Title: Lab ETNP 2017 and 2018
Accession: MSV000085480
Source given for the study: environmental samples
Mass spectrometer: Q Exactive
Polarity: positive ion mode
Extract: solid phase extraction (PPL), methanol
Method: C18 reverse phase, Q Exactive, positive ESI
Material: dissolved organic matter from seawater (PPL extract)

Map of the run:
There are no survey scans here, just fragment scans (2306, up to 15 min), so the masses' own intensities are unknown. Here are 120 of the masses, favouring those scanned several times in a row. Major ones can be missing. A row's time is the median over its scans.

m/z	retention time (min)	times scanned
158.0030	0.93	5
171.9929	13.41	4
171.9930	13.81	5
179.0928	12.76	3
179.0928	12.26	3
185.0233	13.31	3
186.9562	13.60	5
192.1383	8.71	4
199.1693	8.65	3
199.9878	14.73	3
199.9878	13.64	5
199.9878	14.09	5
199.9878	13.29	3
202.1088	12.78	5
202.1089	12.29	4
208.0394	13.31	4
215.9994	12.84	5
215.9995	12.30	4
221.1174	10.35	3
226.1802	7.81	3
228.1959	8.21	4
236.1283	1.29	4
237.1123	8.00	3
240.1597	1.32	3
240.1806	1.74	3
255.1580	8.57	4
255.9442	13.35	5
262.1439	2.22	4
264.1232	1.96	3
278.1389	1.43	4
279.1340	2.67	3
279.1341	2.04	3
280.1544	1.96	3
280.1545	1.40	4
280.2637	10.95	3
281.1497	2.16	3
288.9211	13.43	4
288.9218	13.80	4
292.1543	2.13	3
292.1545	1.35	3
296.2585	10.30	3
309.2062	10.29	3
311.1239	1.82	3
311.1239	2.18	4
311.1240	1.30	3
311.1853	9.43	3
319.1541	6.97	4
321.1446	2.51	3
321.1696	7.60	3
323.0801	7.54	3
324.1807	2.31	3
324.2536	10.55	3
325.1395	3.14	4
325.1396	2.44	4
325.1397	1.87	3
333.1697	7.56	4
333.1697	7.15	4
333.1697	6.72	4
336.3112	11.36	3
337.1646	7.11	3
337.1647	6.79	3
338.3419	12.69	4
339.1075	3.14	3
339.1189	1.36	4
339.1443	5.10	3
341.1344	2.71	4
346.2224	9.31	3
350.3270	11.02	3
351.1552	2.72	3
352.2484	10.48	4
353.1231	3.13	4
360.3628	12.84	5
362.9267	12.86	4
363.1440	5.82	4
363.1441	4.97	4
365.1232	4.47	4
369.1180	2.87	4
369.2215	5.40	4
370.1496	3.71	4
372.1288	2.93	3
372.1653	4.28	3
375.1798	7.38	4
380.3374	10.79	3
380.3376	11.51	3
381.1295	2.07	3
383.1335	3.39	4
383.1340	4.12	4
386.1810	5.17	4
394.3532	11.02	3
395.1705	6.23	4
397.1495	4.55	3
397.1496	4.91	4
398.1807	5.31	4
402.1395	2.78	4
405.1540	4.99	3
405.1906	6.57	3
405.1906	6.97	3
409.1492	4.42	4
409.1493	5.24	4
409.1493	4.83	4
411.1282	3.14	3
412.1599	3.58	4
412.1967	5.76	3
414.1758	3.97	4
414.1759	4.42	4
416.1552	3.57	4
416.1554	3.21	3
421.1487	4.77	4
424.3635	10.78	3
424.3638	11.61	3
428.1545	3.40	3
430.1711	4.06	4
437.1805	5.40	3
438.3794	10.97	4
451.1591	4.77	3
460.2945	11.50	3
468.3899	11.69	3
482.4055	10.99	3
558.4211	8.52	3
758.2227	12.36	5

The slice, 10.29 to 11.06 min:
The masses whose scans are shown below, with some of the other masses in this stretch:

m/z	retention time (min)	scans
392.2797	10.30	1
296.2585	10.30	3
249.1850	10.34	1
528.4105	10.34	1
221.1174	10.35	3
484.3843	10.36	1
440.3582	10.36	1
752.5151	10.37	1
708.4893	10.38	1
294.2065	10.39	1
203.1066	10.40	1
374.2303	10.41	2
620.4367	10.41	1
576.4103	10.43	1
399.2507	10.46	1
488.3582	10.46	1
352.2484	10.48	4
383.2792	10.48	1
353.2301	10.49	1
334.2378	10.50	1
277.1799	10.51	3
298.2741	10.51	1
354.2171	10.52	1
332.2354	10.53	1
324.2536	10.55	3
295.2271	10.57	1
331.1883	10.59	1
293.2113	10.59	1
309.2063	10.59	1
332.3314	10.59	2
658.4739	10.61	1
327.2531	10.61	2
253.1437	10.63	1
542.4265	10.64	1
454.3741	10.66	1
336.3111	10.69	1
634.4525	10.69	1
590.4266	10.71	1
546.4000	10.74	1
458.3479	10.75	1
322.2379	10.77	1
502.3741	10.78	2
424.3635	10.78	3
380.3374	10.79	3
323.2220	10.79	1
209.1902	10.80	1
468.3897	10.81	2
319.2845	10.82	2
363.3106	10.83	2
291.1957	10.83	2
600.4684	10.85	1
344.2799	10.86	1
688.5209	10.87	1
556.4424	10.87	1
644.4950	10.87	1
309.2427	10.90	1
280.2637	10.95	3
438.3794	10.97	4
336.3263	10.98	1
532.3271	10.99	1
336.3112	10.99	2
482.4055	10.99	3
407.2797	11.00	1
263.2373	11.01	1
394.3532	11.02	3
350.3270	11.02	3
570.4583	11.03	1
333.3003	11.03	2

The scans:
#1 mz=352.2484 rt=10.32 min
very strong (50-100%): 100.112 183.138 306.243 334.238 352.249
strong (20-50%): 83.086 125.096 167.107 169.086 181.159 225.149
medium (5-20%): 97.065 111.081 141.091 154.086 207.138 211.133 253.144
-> Composition C20H34NO4+; not identified further. Confidence 1.00.
Fragment ions:
- m/z 352.249 precursor
- m/z 334.238 C20H32NO3+ (loss of H2O)
- m/z 306.243 C19H32NO2+ (loss of CH2O2)
- m/z 253.144 C14H21O4+ (loss of C6H13N)
- m/z 225.149 C13H21O3+
- m/z 211.133 C12H19O3+
- m/z 207.138 C13H19O2+
- m/z 183.138 C11H19O2+
- m/z 181.159 C12H21O+
- m/z 169.086 C9H13O3+
- m/z 167.107 C10H15O2+
- m/z 154.086 C8H12NO2+
- m/z 141.091 C8H13O2+
- m/z 125.096 C8H13O+
- m/z 111.081 C7H11O+
- m/z 100.112 C6H14N+
- m/z 97.065 C6H9O+
- m/z 83.086 C6H11+

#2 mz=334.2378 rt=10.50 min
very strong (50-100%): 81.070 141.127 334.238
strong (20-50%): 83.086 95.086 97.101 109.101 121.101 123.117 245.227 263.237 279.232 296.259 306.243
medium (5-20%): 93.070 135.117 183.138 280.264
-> Best ion formula, uncertain: C20H32NO3+. Confidence 0.82.
Fragment ions:
- m/z 334.238 precursor
- m/z 306.243 C19H32NO2+ (loss of CO)
- m/z 279.232 C18H31O2+ (loss of C2HNO)
- m/z 263.237 C18H31O+ (loss of C2HNO2)
- m/z 245.227 C18H29+ (loss of C2H3NO3)
- m/z 183.138 C11H19O2+
- m/z 141.127 C9H17O+
- m/z 135.117 C10H15+
- m/z 123.117 C9H15+
- m/z 121.101 C9H13+
- m/z 109.101 C8H13+
- m/z 97.101 C7H13+
- m/z 95.086 C7H11+
- m/z 93.070 C7H9+
- m/z 83.086 C6H11+
- m/z 81.070 C6H9+

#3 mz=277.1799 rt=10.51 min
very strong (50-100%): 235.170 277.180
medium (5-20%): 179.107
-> Composition C17H25O3+; not identified further. Confidence 0.99.
Fragment ions:
- m/z 277.180 precursor
- m/z 235.170 C15H23O2+ (loss of C2H2O)
- m/z 179.107 C11H15O2+ (loss of C6H10O)

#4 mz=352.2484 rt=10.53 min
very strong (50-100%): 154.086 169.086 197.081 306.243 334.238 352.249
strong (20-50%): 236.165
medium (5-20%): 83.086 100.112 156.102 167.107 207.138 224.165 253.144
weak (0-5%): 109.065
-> Ion C20H34NO4+, likely [M+H]+ of C20H33NO4; structure open. Confidence 0.85.
Fragment ions:
- m/z 352.249 precursor
- m/z 334.238 C20H32NO3+ (loss of H2O)
- m/z 306.243 C19H32NO2+ (loss of CH2O2)
- m/z 253.144 C14H21O4+ (loss of C6H13N)
- m/z 236.165 C14H22NO2+
- m/z 224.165 C13H22NO2+
- m/z 207.138 C13H19O2+
- m/z 197.081 C10H13O4+
- m/z 169.086 C9H13O3+
- m/z 167.107 C10H15O2+
- m/z 156.102 C8H14NO2+
- m/z 154.086 C8H12NO2+
- m/z 109.065 C7H9O+
- m/z 100.112 C6H14N+
- m/z 83.086 C6H11+

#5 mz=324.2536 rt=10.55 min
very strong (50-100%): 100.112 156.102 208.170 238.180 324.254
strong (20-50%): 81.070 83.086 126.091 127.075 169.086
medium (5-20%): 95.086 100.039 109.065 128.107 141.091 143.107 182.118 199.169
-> Ion C19H34NO3+, likely [M+H]+ of C19H33NO3; structure open. Confidence 0.91.
Fragment ions:
- m/z 324.254 precursor
- m/z 238.180 C14H24NO2+ (loss of C5H10O)
- m/z 208.170 C13H22NO+
- m/z 199.169 C12H23O2+
- m/z 182.118 C10H16NO2+
- m/z 169.086 C9H13O3+
- m/z 156.102 C8H14NO2+
- m/z 143.107 C8H15O2+
- m/z 141.091 C8H13O2+
- m/z 128.107 C7H14NO+
- m/z 127.075 C7H11O2+
- m/z 126.091 C7H12NO+
- m/z 109.065 C7H9O+
- m/z 100.112 C6H14N+
- m/z 100.039 C4H6NO2+
- m/z 95.086 C7H11+
- m/z 83.086 C6H11+
- m/z 81.070 C6H9+

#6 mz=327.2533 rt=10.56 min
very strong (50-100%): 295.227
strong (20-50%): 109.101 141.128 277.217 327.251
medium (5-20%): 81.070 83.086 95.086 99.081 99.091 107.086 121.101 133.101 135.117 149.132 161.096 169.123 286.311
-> Ion C19H35O4+, likely [M+H]+ of C19H34O4; structure open. Confidence 0.97. Likely class: Fatty Acyls.
Fragment ions:
- m/z 327.251 precursor
- m/z 295.227 C18H31O3+ (loss of CH4O)
- m/z 277.217 C18H29O2+
- m/z 169.123 C10H17O2+
- m/z 161.096 C11H13O+
- m/z 149.132 C11H17+
- m/z 141.128 C9H17O+
- m/z 135.117 C10H15+
- m/z 133.101 C10H13+
- m/z 121.101 C9H13+
- m/z 109.101 C8H13+
- m/z 107.086 C8H11+
- m/z 99.081 C6H11O+
- m/z 95.086 C7H11+
- m/z 83.086 C6H11+
- m/z 81.070 C6H9+
Ranked candidates for C19H34O4 [M+H]+:
- CCCCCC(=O)CCCC(=O)CCCCCCCC(=O)OC (in silico) 0.09
- methyl 9,12-dioxooctadecanoate, CCCCCCC(=O)CCC(=O)CCCCCCCC(=O)OC 0.07
- something else 0.84

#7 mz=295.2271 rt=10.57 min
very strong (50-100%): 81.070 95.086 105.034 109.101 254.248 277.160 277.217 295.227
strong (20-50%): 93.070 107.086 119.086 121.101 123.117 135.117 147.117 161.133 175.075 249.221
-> Composition C18H31O3+; not identified further. Confidence 1.00.
Fragment ions:
- m/z 295.227 precursor
- m/z 277.217 C18H29O2+ (loss of H2O)
- m/z 249.221 C17H29O+ (loss of CH2O2)
- m/z 161.133 C12H17+
- m/z 147.117 C11H15+
- m/z 135.117 C10H15+
- m/z 123.117 C9H15+
- m/z 121.101 C9H13+
- m/z 119.086 C9H11+
- m/z 109.101 C8H13+
- m/z 107.086 C8H11+
- m/z 105.034 C7H5O+
- m/z 95.086 C7H11+
- m/z 93.070 C7H9+
- m/z 81.070 C6H9+

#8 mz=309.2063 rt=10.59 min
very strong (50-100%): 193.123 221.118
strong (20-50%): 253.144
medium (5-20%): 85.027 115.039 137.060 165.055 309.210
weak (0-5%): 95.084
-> Ion C18H29O4+, likely [M+H]+ of C18H28O4; structure open. Confidence 0.96.
Fragment ions:
- m/z 253.144 C14H21O4+ (loss of C4H8)
- m/z 221.118 C13H17O3+ (loss of C5H12O)
- m/z 193.123 C12H17O2+
- m/z 165.055 C9H9O3+
- m/z 137.060 C8H9O2+
- m/z 115.039 C5H7O3+

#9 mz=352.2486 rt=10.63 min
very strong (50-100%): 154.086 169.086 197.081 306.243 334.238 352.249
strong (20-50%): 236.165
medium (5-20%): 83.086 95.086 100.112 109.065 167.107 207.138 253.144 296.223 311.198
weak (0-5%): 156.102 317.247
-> Composition C20H34NO4+; not identified further. Confidence 1.00.
Fragment ions:
- m/z 352.249 precursor
- m/z 334.238 C20H32NO3+ (loss of H2O)
- m/z 306.243 C19H32NO2+ (loss of CH2O2)
- m/z 296.223 C17H30NO3+ (loss of C3H4O)
- m/z 253.144 C14H21O4+ (loss of C6H13N)
- m/z 236.165 C14H22NO2+
- m/z 207.138 C13H19O2+
- m/z 197.081 C10H13O4+
- m/z 169.086 C9H13O3+
- m/z 167.107 C10H15O2+
- m/z 156.102 C8H14NO2+
- m/z 154.086 C8H12NO2+
- m/z 109.065 C7H9O+
- m/z 100.112 C6H14N+
- m/z 95.086 C7H11+
- m/z 83.086 C6H11+

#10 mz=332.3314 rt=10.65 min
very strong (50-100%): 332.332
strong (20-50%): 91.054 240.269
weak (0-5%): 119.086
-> Composition C23H42N+; not identified further. Confidence 1.00.
Fragment ions:
- m/z 332.332 precursor
- m/z 240.269 C16H34N+ (loss of C7H8)
- m/z 119.086 C9H11+
- m/z 91.054 C7H7+

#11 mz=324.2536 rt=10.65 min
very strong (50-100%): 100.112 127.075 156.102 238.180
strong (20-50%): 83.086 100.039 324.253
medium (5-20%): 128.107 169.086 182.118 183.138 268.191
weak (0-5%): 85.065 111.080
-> Ion C19H34NO3+, likely [M+H]+ of C19H33NO3; structure open. Confidence 0.95.
Fragment ions:
- m/z 324.253 precursor
- m/z 268.191 C15H26NO3+ (loss of C4H8)
- m/z 238.180 C14H24NO2+ (loss of C5H10O)
- m/z 183.138 C11H19O2+
- m/z 182.118 C10H16NO2+
- m/z 169.086 C9H13O3+
- m/z 156.102 C8H14NO2+
- m/z 128.107 C7H14NO+
- m/z 127.075 C7H11O2+
- m/z 111.080 C7H11O+
- m/z 100.112 C6H14N+
- m/z 100.039 C4H6NO2+
- m/z 85.065 C5H9O+
- m/z 83.086 C6H11+

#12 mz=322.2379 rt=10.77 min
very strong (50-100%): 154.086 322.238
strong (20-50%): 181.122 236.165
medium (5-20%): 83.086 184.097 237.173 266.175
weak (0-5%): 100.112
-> Ion C19H32NO3+, likely [M+H]+ of C19H31NO3; structure open. Confidence 0.77.
Fragment ions:
- m/z 322.238 precursor
- m/z 266.175 C15H24NO3+ (loss of C4H8)
- m/z 237.173 C14H23NO2+•
- m/z 236.165 C14H22NO2+ (loss of C5H10O)
- m/z 184.097 C9H14NO3+
- m/z 181.122 C11H17O2+
- m/z 154.086 C8H12NO2+
- m/z 100.112 C6H14N+
- m/z 83.086 C6H11+

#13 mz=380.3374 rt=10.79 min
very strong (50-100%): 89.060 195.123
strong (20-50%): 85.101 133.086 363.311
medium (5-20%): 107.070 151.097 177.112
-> Likely 3,6,9,12-Tetraoxatetracosan-1-ol, CCCCCCCCCCCCOCCOCCOCCOCCO or a close isomer (C20H42O5, [M+NH4]+). Confidence 0.83. Likely class: Organooxygen compounds.
Fragment ions:
- m/z 363.311 C20H43O5+ (loss of NH3)
- m/z 195.123 C8H19O5+
- m/z 151.097 C6H15O4+
- m/z 107.070 C4H11O3+
- m/z 85.101 C6H13+

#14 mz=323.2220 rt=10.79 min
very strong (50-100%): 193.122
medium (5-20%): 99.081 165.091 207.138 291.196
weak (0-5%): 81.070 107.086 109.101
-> Composition C19H31O4+; not identified further. Confidence 1.00.
Fragment ions:
- m/z 291.196 C18H27O3+ (loss of CH4O)
- m/z 207.138 C13H19O2+
- m/z 193.122 C12H17O2+
- m/z 165.091 C10H13O2+
- m/z 109.101 C8H13+
- m/z 107.086 C8H11+
- m/z 99.081 C6H11O+
- m/z 81.070 C6H9+

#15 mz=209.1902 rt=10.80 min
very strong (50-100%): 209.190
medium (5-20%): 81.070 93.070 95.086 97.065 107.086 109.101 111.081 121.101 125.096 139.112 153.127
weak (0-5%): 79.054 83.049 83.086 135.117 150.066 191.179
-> Composition C14H25O+; not identified further. Confidence 1.00.
Fragment ions:
- m/z 209.190 precursor
- m/z 191.179 C14H23+ (loss of H2O)
- m/z 153.127 C10H17O+ (loss of C4H8)
- m/z 139.112 C9H15O+ (loss of C5H10)
- m/z 135.117 C10H15+ (loss of C4H10O)
- m/z 125.096 C8H13O+ (loss of C6H12)
- m/z 121.101 C9H13+ (loss of C5H12O)
- m/z 111.081 C7H11O+ (loss of C7H14)
- m/z 109.101 C8H13+
- m/z 107.086 C8H11+
- m/z 97.065 C6H9O+
- m/z 95.086 C7H11+
- m/z 93.070 C7H9+
- m/z 83.086 C6H11+
- m/z 83.049 C5H7O+
- m/z 81.070 C6H9+
- m/z 79.054 C6H7+

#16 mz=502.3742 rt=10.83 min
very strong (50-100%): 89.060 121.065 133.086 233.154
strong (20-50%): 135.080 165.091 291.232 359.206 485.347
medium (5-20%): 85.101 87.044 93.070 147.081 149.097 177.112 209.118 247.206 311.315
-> Composition C27H52NO7+; not identified further. Confidence 1.00.
Fragment ions:
- m/z 485.347 C27H49O7+ (loss of NH3)
- m/z 359.206 C18H31O7+
- m/z 247.206 C17H27O+
- m/z 233.154 C15H21O2+
- m/z 209.118 C12H17O3+
- m/z 165.091 C10H13O2+
- m/z 149.097 C10H13O+
- m/z 147.081 C10H11O+
- m/z 135.080 C9H11O+
- m/z 121.065 C8H9O+
- m/z 93.070 C7H9+
- m/z 87.044 C4H7O2+
- m/z 85.101 C6H13+

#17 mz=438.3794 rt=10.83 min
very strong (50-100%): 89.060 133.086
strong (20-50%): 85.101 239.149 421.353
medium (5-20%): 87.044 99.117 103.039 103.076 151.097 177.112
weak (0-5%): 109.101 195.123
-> Ion C23H52NO6+, likely [M+NH4]+ of C23H48O6; structure open. Confidence 0.98. Likely class: Organooxygen compounds.
Fragment ions:
- m/z 421.353 C23H49O6+ (loss of NH3)
- m/z 239.149 C10H23O6+
- m/z 195.123 C8H19O5+
- m/z 151.097 C6H15O4+
- m/z 109.101 C8H13+
- m/z 103.076 C5H11O2+
- m/z 103.039 C4H7O3+
- m/z 99.117 C7H15+
- m/z 87.044 C4H7O2+
- m/z 85.101 C6H13+

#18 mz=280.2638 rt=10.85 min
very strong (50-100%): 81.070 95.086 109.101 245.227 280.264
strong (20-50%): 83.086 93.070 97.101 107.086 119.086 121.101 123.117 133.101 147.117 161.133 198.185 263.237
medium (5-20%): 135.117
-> Composition C18H34NO+; not identified further. Confidence 0.99.
Fragment ions:
- m/z 280.264 precursor
- m/z 263.237 C18H31O+ (loss of NH3)
- m/z 245.227 C18H29+ (loss of H2O + NH3)
- m/z 198.185 C12H24NO+ (loss of C6H10)
- m/z 147.117 C11H15+
- m/z 135.117 C10H15+
- m/z 133.101 C10H13+
- m/z 123.117 C9H15+
- m/z 121.101 C9H13+
- m/z 119.086 C9H11+
- m/z 109.101 C8H13+
- m/z 107.086 C8H11+
- m/z 97.101 C7H13+
- m/z 95.086 C7H11+
- m/z 93.070 C7H9+
- m/z 83.086 C6H11+
- m/z 81.070 C6H9+

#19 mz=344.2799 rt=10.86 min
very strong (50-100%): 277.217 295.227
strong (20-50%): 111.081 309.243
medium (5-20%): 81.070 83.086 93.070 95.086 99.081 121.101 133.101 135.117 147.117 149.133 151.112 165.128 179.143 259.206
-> Composition C19H38NO4+; not identified further. Confidence 1.00.
Fragment ions:
- m/z 309.243 C19H33O3+ (loss of H2O + NH3)
- m/z 295.227 C18H31O3+
- m/z 277.217 C18H29O2+
- m/z 259.206 C18H27O+
- m/z 179.143 C12H19O+
- m/z 165.128 C11H17O+
- m/z 151.112 C10H15O+
- m/z 149.133 C11H17+
- m/z 147.117 C11H15+
- m/z 135.117 C10H15+
- m/z 133.101 C10H13+
- m/z 121.101 C9H13+
- m/z 111.081 C7H11O+
- m/z 99.081 C6H11O+
- m/z 95.086 C7H11+
- m/z 93.070 C7H9+
- m/z 83.086 C6H11+
- m/z 81.070 C6H9+

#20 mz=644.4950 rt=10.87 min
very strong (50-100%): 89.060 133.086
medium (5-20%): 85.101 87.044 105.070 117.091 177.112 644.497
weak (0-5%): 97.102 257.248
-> Level 3: related to the [M+NH4]+ ion of Polidocanol, CCCCCCCCCCCCOCCOCCOCCOCCOCCOCCOCCOCCOCCO, with +C2H4O (+44.0262 Da). Likely C32H66O11, observed as [M+NH4]+. The formula is firmer than the structure.
Fragment ions:
- m/z 644.497 precursor
- m/z 257.248 C16H33O2+
- m/z 177.112 C8H17O4+
- m/z 133.086 C6H13O3+
- m/z 117.091 C6H13O2+
- m/z 97.102 C7H13+
- m/z 89.060 C4H9O2+
- m/z 87.044 C4H7O2+
- m/z 85.101 C6H13+

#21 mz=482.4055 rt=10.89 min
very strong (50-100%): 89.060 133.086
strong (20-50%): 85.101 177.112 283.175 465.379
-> Ion C25H56NO7+, likely [M+NH4]+ of C25H52O7; structure open. Confidence 0.99.
Fragment ions:
- m/z 465.379 C25H53O7+ (loss of NH3)
- m/z 283.175 C12H27O7+
- m/z 85.101 C6H13+

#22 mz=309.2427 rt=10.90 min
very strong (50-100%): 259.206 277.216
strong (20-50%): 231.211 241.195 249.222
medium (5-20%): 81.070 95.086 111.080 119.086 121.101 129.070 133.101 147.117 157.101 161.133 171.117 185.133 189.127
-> Composition C19H33O3+; not identified further. Confidence 1.00.
Fragment ions:
- m/z 277.216 C18H29O2+ (loss of CH4O)
- m/z 259.206 C18H27O+
- m/z 249.222 C17H29O+ (loss of C2H4O2)
- m/z 241.195 C18H25+
- m/z 231.211 C17H27+ (loss of C2H6O3)
- m/z 161.133 C12H17+
- m/z 157.101 C12H13+
- m/z 147.117 C11H15+
- m/z 133.101 C10H13+
- m/z 129.070 C10H9+
- m/z 121.101 C9H13+
- m/z 119.086 C9H11+
- m/z 111.080 C7H11O+
- m/z 95.086 C7H11+
- m/z 81.070 C6H9+

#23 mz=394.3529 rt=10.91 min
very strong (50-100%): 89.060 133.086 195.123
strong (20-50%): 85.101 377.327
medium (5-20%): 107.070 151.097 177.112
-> Ion C21H48NO5+, likely [M+NH4]+ of C21H44O5; structure open. Confidence 0.94.
Fragment ions:
- m/z 377.327 C21H45O5+ (loss of NH3)
- m/z 195.123 C8H19O5+
- m/z 151.097 C6H15O4+
- m/z 107.070 C4H11O3+
- m/z 85.101 C6H13+
Ranked candidates for C21H44O5 [M+NH4]+:
- 2-[2-[2-(2-tridecoxyethoxy)ethoxy]ethoxy]ethanol, CCCCCCCCCCCCCOCCOCCOCCOCCO 0.13
- 2-[2-[2-(2-tridecan-7-yloxyethoxy)ethoxy]ethoxy]ethanol, CCCCCCC(CCCCCC)OCCOCCOCCOCCO 0.06
- CCCCCCCCCCCC(C)OCCOCCOCCOCCO (in silico) 0.04
- something else 0.77

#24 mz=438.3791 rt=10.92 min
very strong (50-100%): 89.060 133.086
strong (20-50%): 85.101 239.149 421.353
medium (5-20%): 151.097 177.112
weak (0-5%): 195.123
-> Ion C23H52NO6+, likely [M+NH4]+ of C23H48O6; structure open. Confidence 0.99. Likely class: Organooxygen compounds.
Fragment ions:
- m/z 421.353 C23H49O6+ (loss of NH3)
- m/z 239.149 C10H23O6+
- m/z 195.123 C8H19O5+
- m/z 151.097 C6H15O4+
- m/z 85.101 C6H13+

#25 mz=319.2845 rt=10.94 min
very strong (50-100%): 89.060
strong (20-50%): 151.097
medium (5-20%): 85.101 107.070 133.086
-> C18H38O4, seen as [M+H]+. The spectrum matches Triethylene Glycol Monododecyl Ether, CCCCCCCCCCCCOCCOCCOCCO (MSI level 2). Branching and double-bond position are not determined by this spectrum.
Fragment ions:
- m/z 151.097 C6H15O4+
- m/z 107.070 C4H11O3+
- m/z 85.101 C6H13+

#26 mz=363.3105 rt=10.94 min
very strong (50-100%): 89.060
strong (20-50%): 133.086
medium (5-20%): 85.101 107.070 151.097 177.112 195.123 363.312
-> Comes out with scan 13, and the two masses fit one molecule, C20H42O5, as [M+NH4]+ there and [M+H]+ here. So this ion is probably C20H43O5+.
Fragment ions:
- m/z 363.312 precursor
- m/z 195.123 C8H19O5+
- m/z 151.097 C6H15O4+
- m/z 107.070 C4H11O3+
- m/z 85.101 C6H13+

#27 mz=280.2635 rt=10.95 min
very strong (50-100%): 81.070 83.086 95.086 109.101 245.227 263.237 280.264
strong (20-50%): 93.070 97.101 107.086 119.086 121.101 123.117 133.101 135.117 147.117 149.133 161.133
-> Composition C18H34NO+; not identified further. Confidence 0.99.
Fragment ions:
- m/z 280.264 precursor
- m/z 263.237 C18H31O+ (loss of NH3)
- m/z 245.227 C18H29+ (loss of H2O + NH3)
- m/z 149.133 C11H17+
- m/z 147.117 C11H15+
- m/z 135.117 C10H15+
- m/z 133.101 C10H13+
- m/z 123.117 C9H15+
- m/z 121.101 C9H13+
- m/z 119.086 C9H11+
- m/z 109.101 C8H13+
- m/z 107.086 C8H11+
- m/z 97.101 C7H13+
- m/z 95.086 C7H11+
- m/z 93.070 C7H9+
- m/z 83.086 C6H11+
- m/z 81.070 C6H9+

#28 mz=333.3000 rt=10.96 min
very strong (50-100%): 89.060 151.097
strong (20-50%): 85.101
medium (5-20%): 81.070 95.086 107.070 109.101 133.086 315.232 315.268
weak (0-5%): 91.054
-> Composition C19H41O4+; not identified further. Confidence 1.00.
Fragment ions:
- m/z 151.097 C6H15O4+
- m/z 109.101 C8H13+
- m/z 107.070 C4H11O3+
- m/z 95.086 C7H11+
- m/z 91.054 C7H7+
- m/z 85.101 C6H13+
- m/z 81.070 C6H9+

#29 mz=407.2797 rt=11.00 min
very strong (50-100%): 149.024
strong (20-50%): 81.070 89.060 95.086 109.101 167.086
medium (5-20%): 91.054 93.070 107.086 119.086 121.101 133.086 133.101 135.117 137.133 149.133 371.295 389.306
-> Ion C24H39O5+, likely [M+H]+ of C24H38O5; structure open. Confidence 0.93.
Fragment ions:
- m/z 167.086 C13H11+
- m/z 149.133 C11H17+
- m/z 149.024 C8H5O3+
- m/z 137.133 C10H17+
- m/z 135.117 C10H15+
- m/z 133.101 C10H13+
- m/z 121.101 C9H13+
- m/z 119.086 C9H11+
- m/z 109.101 C8H13+
- m/z 107.086 C8H11+
- m/z 95.086 C7H11+
- m/z 93.070 C7H9+
- m/z 91.054 C7H7+
- m/z 81.070 C6H9+

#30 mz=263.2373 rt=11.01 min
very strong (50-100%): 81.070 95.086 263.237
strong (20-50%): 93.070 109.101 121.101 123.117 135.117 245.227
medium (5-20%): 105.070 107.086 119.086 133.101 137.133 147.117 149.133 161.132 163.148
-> Composition C18H31O+; not identified further. Confidence 1.00.
Fragment ions:
- m/z 263.237 precursor
- m/z 245.227 C18H29+ (loss of H2O)
- m/z 163.148 C12H19+
- m/z 161.132 C12H17+
- m/z 149.133 C11H17+
- m/z 147.117 C11H15+
- m/z 137.133 C10H17+
- m/z 135.117 C10H15+
- m/z 133.101 C10H13+
- m/z 123.117 C9H15+
- m/z 121.101 C9H13+
- m/z 119.086 C9H11+
- m/z 109.101 C8H13+
- m/z 107.086 C8H11+
- m/z 105.070 C8H9+
- m/z 95.086 C7H11+
- m/z 93.070 C7H9+
- m/z 81.070 C6H9+

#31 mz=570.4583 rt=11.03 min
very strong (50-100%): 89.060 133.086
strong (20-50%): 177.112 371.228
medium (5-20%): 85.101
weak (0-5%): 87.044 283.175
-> Ion C29H64NO9+, likely [M+NH4]+ of C29H60O9; structure open. Confidence 0.96. Likely class: Organooxygen compounds.
Fragment ions:
- m/z 371.228 C16H35O9+
- m/z 283.175 C12H27O7+
- m/z 177.112 C8H17O4+
- m/z 133.086 C6H13O3+
- m/z 89.060 C4H9O2+
- m/z 87.044 C4H7O2+
- m/z 85.101 C6H13+
Ranked candidates for C29H60O9 [M+NH4]+:
- CCCCCCCCCCCC(C)OCCOCCOCCOCCOCCOCCOCCOCCO 0.26
- CCCCCCCCCCCCCOCCOCCOCCOCCOCCOCCOCCOCCO 0.14
- CCCCCCCCCCC(CC)OCCOCCOCCOCCOCCOCCOCCOCCO (in silico) 0.04
- CCCCCCC(CCCCCC)OCCOCCOCCOCCOCCOCCOCCOCCO (in silico) 0.03
- something else 0.53

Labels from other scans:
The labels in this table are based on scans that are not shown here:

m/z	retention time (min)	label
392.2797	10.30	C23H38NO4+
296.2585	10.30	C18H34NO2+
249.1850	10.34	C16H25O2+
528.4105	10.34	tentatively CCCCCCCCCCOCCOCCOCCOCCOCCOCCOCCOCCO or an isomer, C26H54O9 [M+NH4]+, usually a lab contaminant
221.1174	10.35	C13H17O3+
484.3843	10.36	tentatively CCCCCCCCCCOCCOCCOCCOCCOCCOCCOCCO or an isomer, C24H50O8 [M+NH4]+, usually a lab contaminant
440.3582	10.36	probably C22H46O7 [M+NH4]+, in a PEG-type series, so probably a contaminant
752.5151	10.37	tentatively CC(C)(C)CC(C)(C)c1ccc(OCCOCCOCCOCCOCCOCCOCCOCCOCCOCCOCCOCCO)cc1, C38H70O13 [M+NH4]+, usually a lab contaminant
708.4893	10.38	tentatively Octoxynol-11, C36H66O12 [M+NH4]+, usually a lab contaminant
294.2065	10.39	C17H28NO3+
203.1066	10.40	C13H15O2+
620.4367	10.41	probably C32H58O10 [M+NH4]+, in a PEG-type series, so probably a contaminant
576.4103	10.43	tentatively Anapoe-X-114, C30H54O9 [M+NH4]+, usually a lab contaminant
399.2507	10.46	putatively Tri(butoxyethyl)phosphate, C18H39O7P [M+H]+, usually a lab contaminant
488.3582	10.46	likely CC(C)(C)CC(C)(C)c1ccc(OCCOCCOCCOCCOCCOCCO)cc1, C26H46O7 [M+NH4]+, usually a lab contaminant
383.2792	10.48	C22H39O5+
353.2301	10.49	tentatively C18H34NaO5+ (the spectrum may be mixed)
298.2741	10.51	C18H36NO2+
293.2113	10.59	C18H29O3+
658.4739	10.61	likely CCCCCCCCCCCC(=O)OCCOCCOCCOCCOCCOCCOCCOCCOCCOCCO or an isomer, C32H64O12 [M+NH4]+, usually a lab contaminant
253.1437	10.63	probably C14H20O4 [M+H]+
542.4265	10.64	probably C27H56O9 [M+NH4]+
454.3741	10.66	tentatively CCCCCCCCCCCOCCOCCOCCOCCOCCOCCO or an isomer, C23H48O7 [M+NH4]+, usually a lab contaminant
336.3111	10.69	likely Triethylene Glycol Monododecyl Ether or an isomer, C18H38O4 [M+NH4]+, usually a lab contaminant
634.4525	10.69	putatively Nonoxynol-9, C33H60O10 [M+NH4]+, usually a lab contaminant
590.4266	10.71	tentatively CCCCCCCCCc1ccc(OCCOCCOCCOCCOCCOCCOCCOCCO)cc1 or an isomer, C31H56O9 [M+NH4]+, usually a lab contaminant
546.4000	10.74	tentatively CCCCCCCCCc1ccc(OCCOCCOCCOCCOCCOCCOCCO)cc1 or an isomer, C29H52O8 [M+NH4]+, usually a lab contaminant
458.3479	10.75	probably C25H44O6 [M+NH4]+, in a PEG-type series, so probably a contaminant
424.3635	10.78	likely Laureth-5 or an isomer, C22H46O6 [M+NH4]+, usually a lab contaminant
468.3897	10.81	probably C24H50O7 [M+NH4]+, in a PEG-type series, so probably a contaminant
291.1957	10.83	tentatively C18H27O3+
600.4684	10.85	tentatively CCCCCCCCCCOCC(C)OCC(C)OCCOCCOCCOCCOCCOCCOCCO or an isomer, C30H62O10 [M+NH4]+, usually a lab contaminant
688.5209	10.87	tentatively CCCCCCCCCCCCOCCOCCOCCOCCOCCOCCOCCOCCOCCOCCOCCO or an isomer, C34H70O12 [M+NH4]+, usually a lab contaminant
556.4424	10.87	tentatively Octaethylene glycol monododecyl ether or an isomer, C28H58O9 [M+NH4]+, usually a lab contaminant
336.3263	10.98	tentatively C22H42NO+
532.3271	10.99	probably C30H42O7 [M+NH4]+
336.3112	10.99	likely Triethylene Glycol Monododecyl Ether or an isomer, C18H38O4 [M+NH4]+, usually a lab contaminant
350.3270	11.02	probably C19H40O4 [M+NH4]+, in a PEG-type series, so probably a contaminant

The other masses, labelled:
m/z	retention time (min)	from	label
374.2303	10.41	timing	probably [M+Na]+ of the molecule that gives 352.2484 (C20H33NO4)
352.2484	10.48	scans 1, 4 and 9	probably C20H33NO4 [M+H]+
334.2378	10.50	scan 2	tentatively C20H32NO3+
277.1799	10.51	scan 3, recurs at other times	C17H25O3+ (perhaps background, or a peak's tail)
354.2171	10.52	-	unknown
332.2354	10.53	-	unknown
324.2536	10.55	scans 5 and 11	probably C19H33NO3 [M+H]+
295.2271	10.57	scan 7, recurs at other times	C18H31O3+ (perhaps background, or a peak's tail)
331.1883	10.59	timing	probably [M+Na]+ of the molecule that gives 309.2063 (C18H28O4)
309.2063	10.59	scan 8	probably C18H28O4 [M+H]+
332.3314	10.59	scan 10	C23H42N+
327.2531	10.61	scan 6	probably C19H34O4 [M+H]+
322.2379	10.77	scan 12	probably C19H31NO3 [M+H]+
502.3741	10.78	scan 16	C27H52NO7+, in a PEG-type series, so probably a contaminant
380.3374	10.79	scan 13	likely 3,6,9,12-Tetraoxatetracosan-1-ol or an isomer, C20H42O5 [M+NH4]+, usually a lab contaminant
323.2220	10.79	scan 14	C19H31O4+
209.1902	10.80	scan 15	C14H25O+
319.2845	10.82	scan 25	putatively Triethylene Glycol Monododecyl Ether or an isomer, C18H38O4 [M+H]+, usually a lab contaminant
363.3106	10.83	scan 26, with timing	probably [M+H]+ of the molecule that gives 380.3374 (likely 3,6,9,12-Tetraoxatetracosan-1-ol or an isomer), usually a lab contaminant
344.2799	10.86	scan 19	C19H38NO4+
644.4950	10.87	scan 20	probably C32H66O11 [M+NH4]+, in a PEG-type series, so probably a contaminant
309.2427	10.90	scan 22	C19H33O3+
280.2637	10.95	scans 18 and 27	C18H34NO+
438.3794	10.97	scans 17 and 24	probably C23H48O6 [M+NH4]+, in a PEG-type series, so probably a contaminant
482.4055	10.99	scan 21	probably C25H52O7 [M+NH4]+, in a PEG-type series, so probably a contaminant
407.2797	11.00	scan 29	probably C24H38O5 [M+H]+
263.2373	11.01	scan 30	C18H31O+
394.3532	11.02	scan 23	probably C21H44O5 [M+NH4]+, in a PEG-type series, so probably a contaminant
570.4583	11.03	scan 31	probably C29H60O9 [M+NH4]+, in a PEG-type series, so probably a contaminant
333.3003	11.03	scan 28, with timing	probably [M+H]+ of the molecule that gives 350.3270 (C19H40O4), in a PEG-type series, so probably a contaminant

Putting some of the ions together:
- At 10.48 min, 2 masses probably come from one molecule, C20H33NO4: 352.2484 [M+H]+ and 374.2303 [M+Na]+.
- At 10.59 min, 2 masses probably come from one molecule, C18H28O4: 309.2063 [M+H]+ and 331.1883 [M+Na]+.
- At 10.79 min, 2 masses probably come from one molecule, likely 3,6,9,12-Tetraoxatetracosan-1-ol or an isomer (C20H42O5), usually a lab contaminant: 380.3374 [M+NH4]+ and 363.3106 [M+H]+.
- At 11.02 min, 2 masses probably come from one molecule, C19H40O4, in a PEG-type series, so probably a contaminant: 350.3270 [M+NH4]+ and 333.3003 [M+H]+.